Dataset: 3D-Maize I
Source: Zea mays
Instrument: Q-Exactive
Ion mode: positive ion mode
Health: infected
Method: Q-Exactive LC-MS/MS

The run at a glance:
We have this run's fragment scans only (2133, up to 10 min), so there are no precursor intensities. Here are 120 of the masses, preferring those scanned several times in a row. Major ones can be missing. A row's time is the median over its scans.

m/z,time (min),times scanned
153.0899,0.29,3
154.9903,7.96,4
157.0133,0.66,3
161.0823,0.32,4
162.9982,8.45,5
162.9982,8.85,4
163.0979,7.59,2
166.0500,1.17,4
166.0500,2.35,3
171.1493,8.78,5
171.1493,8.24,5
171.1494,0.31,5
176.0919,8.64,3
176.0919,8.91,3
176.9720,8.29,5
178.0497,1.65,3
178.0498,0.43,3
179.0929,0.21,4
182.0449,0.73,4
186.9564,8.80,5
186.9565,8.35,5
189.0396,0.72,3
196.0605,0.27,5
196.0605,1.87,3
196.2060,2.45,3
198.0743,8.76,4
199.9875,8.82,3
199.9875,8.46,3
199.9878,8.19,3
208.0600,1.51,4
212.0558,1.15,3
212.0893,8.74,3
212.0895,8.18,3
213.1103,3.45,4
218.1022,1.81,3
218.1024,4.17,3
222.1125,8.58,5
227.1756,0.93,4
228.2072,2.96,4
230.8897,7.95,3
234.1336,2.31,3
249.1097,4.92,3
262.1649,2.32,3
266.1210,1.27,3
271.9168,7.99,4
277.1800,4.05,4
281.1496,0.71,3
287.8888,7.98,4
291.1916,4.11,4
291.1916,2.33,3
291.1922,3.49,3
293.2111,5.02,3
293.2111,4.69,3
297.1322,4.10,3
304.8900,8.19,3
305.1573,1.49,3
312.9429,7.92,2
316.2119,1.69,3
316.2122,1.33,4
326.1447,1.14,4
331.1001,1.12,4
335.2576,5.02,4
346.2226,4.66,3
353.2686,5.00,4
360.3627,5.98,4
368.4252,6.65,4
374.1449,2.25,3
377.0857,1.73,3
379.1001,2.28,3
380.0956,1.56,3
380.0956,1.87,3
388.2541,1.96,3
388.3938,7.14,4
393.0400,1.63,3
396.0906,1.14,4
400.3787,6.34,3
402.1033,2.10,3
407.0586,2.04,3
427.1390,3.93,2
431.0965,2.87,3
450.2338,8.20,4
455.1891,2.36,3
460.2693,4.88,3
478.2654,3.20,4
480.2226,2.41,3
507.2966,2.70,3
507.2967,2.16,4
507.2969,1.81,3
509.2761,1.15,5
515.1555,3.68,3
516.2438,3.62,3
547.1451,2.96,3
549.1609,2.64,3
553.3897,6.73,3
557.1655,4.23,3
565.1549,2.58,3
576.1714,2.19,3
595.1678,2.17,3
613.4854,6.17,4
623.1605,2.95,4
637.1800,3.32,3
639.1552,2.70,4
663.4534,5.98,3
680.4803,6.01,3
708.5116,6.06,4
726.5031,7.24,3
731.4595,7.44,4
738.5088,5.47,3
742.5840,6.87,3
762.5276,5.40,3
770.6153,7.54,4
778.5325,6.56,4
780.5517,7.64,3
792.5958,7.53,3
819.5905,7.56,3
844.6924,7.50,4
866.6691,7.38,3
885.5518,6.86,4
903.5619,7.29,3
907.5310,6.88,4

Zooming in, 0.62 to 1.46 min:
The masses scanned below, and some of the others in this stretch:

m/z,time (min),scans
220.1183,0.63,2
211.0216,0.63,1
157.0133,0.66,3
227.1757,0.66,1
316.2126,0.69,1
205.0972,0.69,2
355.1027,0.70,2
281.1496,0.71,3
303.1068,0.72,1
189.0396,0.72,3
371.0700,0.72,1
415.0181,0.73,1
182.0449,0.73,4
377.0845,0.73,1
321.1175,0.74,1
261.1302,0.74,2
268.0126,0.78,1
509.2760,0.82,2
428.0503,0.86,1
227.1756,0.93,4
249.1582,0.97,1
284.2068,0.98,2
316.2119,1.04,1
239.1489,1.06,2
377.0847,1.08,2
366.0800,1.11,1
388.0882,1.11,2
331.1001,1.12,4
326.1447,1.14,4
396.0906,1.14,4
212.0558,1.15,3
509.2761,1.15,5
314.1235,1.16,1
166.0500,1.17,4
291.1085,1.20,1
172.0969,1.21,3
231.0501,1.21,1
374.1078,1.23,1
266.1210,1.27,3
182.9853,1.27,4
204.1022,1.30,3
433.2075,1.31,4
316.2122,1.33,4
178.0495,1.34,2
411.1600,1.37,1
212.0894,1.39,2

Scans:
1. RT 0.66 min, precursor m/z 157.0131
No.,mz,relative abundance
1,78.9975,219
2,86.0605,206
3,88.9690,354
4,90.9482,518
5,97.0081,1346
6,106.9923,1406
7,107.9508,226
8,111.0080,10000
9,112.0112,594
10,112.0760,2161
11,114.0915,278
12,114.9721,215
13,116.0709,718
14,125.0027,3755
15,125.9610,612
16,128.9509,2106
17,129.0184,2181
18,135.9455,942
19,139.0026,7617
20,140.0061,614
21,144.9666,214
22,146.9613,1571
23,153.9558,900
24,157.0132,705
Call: The ion is C6H5O5+. (p = 1.00).
Peak formulas, by exact mass: m/z 111.0080 C5H3O3+ | m/z 129.0184 C5H5O4+ | m/z 157.0132 C6H5O5+ precursor

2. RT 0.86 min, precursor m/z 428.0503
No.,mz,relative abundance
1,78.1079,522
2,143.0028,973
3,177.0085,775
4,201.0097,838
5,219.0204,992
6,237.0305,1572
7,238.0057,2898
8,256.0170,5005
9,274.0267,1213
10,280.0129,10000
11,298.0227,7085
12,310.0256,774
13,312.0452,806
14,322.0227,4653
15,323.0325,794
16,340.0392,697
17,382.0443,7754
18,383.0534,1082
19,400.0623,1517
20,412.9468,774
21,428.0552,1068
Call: Reads as metal adduct ion. (p = 0.63)

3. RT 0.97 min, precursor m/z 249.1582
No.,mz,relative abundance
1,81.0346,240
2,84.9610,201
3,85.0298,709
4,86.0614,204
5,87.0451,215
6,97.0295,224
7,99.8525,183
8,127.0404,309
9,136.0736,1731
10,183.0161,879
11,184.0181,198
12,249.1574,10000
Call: The ion is C12H22N2NaO2+. This ion alone may not settle the call. (p = 0.95).
Peak formulas, by exact mass: m/z 81.0346 C5H5O+ | m/z 87.0451 C4H7O2+ | m/z 97.0295 C5H5O2+ | m/z 136.0736 C6H11NNaO+ | m/z 249.1574 C12H22N2NaO2+ precursor

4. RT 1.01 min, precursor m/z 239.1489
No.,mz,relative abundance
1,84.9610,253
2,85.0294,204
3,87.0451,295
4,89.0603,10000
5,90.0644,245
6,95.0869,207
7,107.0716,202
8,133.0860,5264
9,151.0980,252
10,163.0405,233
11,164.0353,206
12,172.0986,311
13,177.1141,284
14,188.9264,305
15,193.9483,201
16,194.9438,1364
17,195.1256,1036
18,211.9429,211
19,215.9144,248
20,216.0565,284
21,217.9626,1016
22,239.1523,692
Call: The ion is C10H23O6+. (p = 1.00). Class: Organooxygen compounds. Possibly formed in the source.
Peak formulas, by exact mass: m/z 89.0603 C4H9O2+ | m/z 133.0860 C6H13O3+ | m/z 239.1523 C10H23O6+ precursor

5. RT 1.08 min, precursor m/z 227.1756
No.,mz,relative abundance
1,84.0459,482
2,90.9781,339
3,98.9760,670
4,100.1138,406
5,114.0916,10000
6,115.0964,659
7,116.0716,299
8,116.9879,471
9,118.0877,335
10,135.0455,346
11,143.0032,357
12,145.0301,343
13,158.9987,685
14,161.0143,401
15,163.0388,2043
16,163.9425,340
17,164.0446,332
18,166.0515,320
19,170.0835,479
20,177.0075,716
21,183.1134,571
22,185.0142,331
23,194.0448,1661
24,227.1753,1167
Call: The ion is C12H23N2O2+. (p = 0.94).
Peak formulas, by exact mass: m/z 114.0916 C6H12NO+ | m/z 183.1134 C9H15N2O2+ | m/z 227.1753 C12H23N2O2+ precursor

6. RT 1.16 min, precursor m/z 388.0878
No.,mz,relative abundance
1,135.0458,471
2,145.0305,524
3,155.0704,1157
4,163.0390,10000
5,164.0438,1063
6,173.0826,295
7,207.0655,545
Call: C15H18NO11+; most likely C15H14O11 as [M+NH4]+. No structure assigned. (p = 0.90).
Peak formulas, by exact mass: m/z 155.0704 C8H11O3+ | m/z 163.0390 C9H7O3+ | m/z 207.0655 C11H11O4+
Chance of each structure for C15H14O11 [M+NH4]+: 2-O-Caffeoylhydroxycitric acid, O=C(O)CC(O)(C(=O)O)C(OC(=O)C=Cc1ccc(O)c(O)c1)C(=O)O, p=0.23 | none of these, p=0.77

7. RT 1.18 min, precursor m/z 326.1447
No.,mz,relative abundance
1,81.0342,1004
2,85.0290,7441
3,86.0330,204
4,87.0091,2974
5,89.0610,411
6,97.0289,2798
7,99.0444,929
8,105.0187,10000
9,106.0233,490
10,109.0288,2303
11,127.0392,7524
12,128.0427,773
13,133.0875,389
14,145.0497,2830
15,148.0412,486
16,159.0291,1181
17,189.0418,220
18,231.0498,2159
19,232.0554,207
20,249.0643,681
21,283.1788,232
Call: C12H24NO9+; most likely C12H20O9 as [M+NH4]+. No structure assigned. (p = 0.99). Class: Organooxygen compounds.
Peak formulas, by exact mass: m/z 81.0342 C5H5O+ | m/z 85.0290 C4H5O2+ | m/z 97.0289 C5H5O2+ | m/z 99.0444 C5H7O2+ | m/z 105.0187 C3H5O4+ | m/z 109.0288 C6H5O2+ | m/z 127.0392 C6H7O3+ | m/z 145.0497 C6H9O4+ | m/z 159.0291 C6H7O5+ | m/z 231.0498 C9H11O7+
Chance of each structure for C12H20O9 [M+NH4]+: CC(C)OC1OC(COC(=O)CC(=O)O)C(O)C(O)C1O (in silico), p=0.15 | CCCOC1OC(COC(=O)CC(=O)O)C(O)C(O)C1O (in silico), p=0.07 | none of these, p=0.78

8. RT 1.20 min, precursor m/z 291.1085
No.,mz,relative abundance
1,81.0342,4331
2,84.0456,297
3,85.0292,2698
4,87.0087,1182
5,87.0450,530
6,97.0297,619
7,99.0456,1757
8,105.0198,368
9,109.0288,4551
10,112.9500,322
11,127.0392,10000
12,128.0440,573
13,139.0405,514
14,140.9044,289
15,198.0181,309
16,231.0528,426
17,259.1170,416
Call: Comes out with scan 7, and together they fit one molecule, C12H20O9, as [M+NH4]+ there and [M+H-H2O]+ here. So this ion is probably C12H19O8+.
Peak formulas, by exact mass: m/z 81.0342 C5H5O+ | m/z 85.0292 C4H5O2+ | m/z 87.0087 C3H3O3+ | m/z 87.0450 C4H7O2+ | m/z 109.0288 C6H5O2+ | m/z 127.0392 C6H7O3+
Chance of each structure for C12H20O9 [M+H-H2O]+: CC(C)OC1OC(COC(=O)CC(=O)O)C(O)C(O)C1O (in silico), p=0.18 | none of these, p=0.82

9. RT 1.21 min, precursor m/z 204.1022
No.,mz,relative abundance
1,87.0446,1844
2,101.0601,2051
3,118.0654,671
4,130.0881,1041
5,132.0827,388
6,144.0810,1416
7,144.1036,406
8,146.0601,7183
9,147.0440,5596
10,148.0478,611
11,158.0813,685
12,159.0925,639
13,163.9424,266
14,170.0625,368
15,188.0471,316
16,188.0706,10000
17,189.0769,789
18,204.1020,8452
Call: The ion is C12H14NO2+. (p = 1.00).
Peak formulas, by exact mass: m/z 87.0446 C4H7O2+ | m/z 101.0601 C5H9O2+ | m/z 118.0654 C8H8N+ | m/z 144.0810 C10H10N+ | m/z 146.0601 C9H8NO+ | m/z 147.0440 C9H7O2+ | m/z 188.0706 C11H10NO2+ | m/z 204.1020 C12H14NO2+ precursor
Chance of each structure for C12H13NO2 [M+H]+: N-cyclopropyl-3-(4-hydroxyphenyl)prop-2-enamide, O=C(C=Cc1ccc(O)cc1)NC1CC1, p=0.45 | 4-(5-hydroxy-1H-indol-3-yl)butan-2-one, CC(=O)CCc1c[nH]c2ccc(O)cc12, p=0.05 | 3-(4-hydroxyphenyl)-N-prop-2-enylprop-2-enamide, C=CCNC(=O)C=Cc1ccc(O)cc1, p=0.05 | none of these, p=0.45

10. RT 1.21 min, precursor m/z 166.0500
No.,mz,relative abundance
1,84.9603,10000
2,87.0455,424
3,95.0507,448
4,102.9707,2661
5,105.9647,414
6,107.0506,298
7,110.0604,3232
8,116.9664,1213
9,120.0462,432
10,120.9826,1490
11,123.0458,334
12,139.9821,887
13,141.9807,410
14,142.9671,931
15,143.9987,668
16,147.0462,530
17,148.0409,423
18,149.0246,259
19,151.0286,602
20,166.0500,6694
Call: The ion is C8H8NO3+. Possibly formed in the source. Much of the strong signal is not assigned to this ion.

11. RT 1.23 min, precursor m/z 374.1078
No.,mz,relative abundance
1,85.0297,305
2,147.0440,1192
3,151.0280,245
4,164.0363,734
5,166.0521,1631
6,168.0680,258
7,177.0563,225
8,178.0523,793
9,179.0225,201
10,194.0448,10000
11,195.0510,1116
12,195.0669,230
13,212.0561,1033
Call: [M+H]+ of C15H19NO10; probably DIMBOA + O-Hex, COc1ccc2c(c1)OC(OC1OC(CO)C(O)C(O)C1O)C(=O)N2O or a near isomer. (p = 0.70).
Peak formulas, by exact mass: m/z 147.0440 C9H7O2+ | m/z 194.0448 C9H8NO4+ | m/z 212.0561 C9H10NO5+

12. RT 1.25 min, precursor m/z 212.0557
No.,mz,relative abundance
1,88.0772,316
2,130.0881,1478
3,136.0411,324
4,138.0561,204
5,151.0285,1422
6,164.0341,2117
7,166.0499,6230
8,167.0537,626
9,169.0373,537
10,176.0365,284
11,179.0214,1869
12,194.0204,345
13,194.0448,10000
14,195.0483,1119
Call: Likely DIMBOA, COc1ccc2c(c1)OC(O)C(=O)N2O (C9H9NO5, [M+H]+). (p = 0.79). Class: Benzoxazines.
Peak formulas, by exact mass: m/z 164.0341 C8H6NO3+ | m/z 166.0499 C8H8NO3+ | m/z 179.0214 C8H5NO4+• | m/z 194.0448 C9H8NO4+
Chance of each structure for C9H9NO5 [M+H]+: DIMBOA, COc1ccc2c(c1)OC(O)C(=O)N2O, p=0.79 | none of these, p=0.21

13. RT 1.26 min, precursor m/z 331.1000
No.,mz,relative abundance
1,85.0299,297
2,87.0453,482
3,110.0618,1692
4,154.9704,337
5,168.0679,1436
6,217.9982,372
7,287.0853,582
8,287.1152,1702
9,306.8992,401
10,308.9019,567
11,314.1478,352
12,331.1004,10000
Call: Appears at about the same time as scan 7, and the two masses fit one molecule, C12H20O9, as [M+NH4]+ there and [M+Na]+ here. The ion is then C12H20NaO9+.

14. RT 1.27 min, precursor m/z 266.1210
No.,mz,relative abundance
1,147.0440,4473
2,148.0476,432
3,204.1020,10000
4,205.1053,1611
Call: C14H20NO2S+; most likely C14H20NO2S as [M]+. No structure assigned. (p = 0.87).
Peak formulas, by exact mass: m/z 147.0440 C9H7O2+ | m/z 204.1020 C12H14NO2+
Chance of each structure for C14H20NO2S [M]+: C[S+](C)CCCNC(=O)C=Cc1ccc(O)cc1 (in silico), p=0.24 | none of these, p=0.76

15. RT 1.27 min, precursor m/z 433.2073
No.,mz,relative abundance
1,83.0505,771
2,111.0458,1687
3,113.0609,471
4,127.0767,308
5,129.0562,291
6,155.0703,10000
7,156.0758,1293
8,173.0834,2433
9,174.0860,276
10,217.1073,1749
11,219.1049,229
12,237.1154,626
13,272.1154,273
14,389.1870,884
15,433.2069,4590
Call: Tentatively Lactone G (AA-DEG), O=C1CCCCC(=O)OCCOCCO1 (C10H16O5, [2M+H]+). This ion alone may not settle the call. (p = 0.69).
Peak formulas, by exact mass: m/z 113.0609 C6H9O2+ | m/z 155.0703 C8H11O3+ | m/z 217.1073 C10H17O5+ | m/z 433.2069 C20H33O10+ precursor

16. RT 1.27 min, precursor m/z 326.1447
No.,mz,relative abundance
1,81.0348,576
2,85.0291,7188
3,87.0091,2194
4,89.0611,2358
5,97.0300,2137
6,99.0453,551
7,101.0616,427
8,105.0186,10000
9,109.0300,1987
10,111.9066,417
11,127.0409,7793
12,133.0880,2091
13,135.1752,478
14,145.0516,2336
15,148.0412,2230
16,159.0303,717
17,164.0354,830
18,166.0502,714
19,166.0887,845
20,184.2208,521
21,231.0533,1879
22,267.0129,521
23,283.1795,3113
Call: The ion is C12H24NO9+. A better scan would help confirm this.

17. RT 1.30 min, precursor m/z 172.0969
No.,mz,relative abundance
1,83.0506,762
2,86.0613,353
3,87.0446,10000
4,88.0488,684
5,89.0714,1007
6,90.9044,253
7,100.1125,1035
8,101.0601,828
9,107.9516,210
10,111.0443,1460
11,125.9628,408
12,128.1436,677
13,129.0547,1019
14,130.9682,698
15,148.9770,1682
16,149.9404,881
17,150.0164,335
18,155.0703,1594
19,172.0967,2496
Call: Best ion formula, uncertain: C8H14NO3+. A better scan would help confirm this. (p = 0.78).
Peak formulas, by exact mass: m/z 87.0446 C4H7O2+ | m/z 100.1125 C6H14N+ | m/z 101.0601 C5H9O2+ | m/z 111.0443 C6H7O2+ | m/z 129.0547 C6H9O3+ | m/z 155.0703 C8H11O3+ | m/z 172.0967 C8H14NO3+ precursor

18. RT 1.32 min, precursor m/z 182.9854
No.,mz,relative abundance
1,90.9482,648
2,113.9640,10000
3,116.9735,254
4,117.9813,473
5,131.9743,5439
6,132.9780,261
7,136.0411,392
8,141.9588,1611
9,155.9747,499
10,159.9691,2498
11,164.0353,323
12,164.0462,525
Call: Reads as inorganic or metal-containing ion. (p = 0.80)

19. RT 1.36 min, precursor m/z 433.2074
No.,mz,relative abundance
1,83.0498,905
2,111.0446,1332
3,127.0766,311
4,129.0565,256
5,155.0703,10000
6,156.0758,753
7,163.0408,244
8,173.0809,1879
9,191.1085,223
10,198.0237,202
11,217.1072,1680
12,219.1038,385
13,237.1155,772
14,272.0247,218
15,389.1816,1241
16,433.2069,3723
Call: Tentatively 1,4,7,14,17,20-hexaoxacyclohexacosane-8,13,21,26-tetrone, O=C1CCCCC(=O)OCCOCCOC(=O)CCCCC(=O)OCCOCCO1 (C20H32O10, [M+H]+). (p = 0.66).
Peak formulas, by exact mass: m/z 83.0498 C5H7O+ | m/z 111.0446 C6H7O2+ | m/z 155.0703 C8H11O3+ | m/z 173.0809 C8H13O4+ | m/z 217.1072 C10H17O5+ | m/z 389.1816 C18H29O9+ | m/z 433.2069 C20H33O10+ precursor
Chance of each structure for C20H32O10 [M+H]+: 1,4,7,14,17,20-hexaoxacyclohexacosane-8,13,21,26-tetrone, O=C1CCCCC(=O)OCCOCCOC(=O)CCCCC(=O)OCCOCCO1, p=0.66 | none of these, p=0.34

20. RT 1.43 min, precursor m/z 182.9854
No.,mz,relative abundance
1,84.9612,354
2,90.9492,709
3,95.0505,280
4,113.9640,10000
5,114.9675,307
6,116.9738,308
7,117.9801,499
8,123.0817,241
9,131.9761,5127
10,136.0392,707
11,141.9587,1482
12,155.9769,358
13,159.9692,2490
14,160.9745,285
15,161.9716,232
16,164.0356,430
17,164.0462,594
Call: Reads as inorganic or metal-containing ion. (p = 0.80)

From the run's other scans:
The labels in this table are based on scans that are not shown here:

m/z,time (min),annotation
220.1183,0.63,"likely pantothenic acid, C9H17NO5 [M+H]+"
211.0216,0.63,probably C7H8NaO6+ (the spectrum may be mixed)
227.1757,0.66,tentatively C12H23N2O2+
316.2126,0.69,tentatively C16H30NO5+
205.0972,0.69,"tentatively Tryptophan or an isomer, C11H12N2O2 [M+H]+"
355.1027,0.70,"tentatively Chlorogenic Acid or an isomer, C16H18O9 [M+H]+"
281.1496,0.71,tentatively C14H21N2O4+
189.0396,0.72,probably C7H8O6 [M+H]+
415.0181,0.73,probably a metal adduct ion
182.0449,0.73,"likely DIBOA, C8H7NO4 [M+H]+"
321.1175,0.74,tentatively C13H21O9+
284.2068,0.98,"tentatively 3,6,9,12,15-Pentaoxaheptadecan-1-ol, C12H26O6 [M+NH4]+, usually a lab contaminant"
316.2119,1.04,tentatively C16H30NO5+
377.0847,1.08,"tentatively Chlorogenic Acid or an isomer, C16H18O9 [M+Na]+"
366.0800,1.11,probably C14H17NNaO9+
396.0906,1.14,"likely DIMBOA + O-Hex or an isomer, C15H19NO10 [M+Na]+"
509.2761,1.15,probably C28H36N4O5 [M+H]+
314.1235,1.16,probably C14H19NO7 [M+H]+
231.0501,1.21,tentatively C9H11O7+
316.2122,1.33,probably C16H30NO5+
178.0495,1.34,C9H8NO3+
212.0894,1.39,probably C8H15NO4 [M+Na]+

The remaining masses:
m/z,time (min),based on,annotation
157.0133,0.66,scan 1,C6H5O5+
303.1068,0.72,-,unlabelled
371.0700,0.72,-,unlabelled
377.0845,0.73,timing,probably [M+Na]+ of the molecule that gives 355.1027 (tentatively Chlorogenic Acid or an isomer)
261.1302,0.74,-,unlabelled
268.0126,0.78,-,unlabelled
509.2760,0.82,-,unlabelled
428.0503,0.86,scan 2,probably a metal adduct ion
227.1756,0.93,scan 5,C12H23N2O2+
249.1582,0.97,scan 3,probably C12H22N2NaO2+
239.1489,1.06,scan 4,C10H23O6+
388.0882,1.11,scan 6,probably C15H14O11 [M+NH4]+
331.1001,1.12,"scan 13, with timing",probably [M+Na]+ of the molecule that gives 326.1447 (C12H20O9)
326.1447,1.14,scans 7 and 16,probably C12H20O9 [M+NH4]+
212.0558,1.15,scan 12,"likely DIMBOA, C9H9NO5 [M+H]+"
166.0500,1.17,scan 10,probably C8H8NO3+ (the spectrum may be mixed)
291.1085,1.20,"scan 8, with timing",probably [M+H-H2O]+ of the molecule that gives 326.1447 (C12H20O9)
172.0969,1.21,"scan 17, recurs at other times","tentatively C8H14NO3+ (perhaps background, or a peak's tail)"
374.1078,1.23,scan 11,"likely DIMBOA + O-Hex or an isomer, C15H19NO10 [M+H]+"
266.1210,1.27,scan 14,probably C14H20NO2S [M]+
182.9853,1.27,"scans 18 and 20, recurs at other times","probably an inorganic or metal-containing ion (perhaps background, or a peak's tail)"
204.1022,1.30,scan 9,C12H14NO2+
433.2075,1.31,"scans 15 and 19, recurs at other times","tentatively Lactone G (AA-DEG), C10H16O5 [2M+H]+, usually a lab contaminant (perhaps background, or a peak's tail)"
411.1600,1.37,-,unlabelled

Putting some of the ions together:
- At 0.70 min, 2 masses probably come from one molecule, tentatively Chlorogenic Acid or an isomer (C16H18O9): 355.1027 [M+H]+ and 377.0845 [M+Na]+.
- At 1.14 min, 3 masses probably come from one molecule, C12H20O9: 326.1447 [M+NH4]+, 331.1001 [M+Na]+ and 291.1085 [M+H-H2O]+.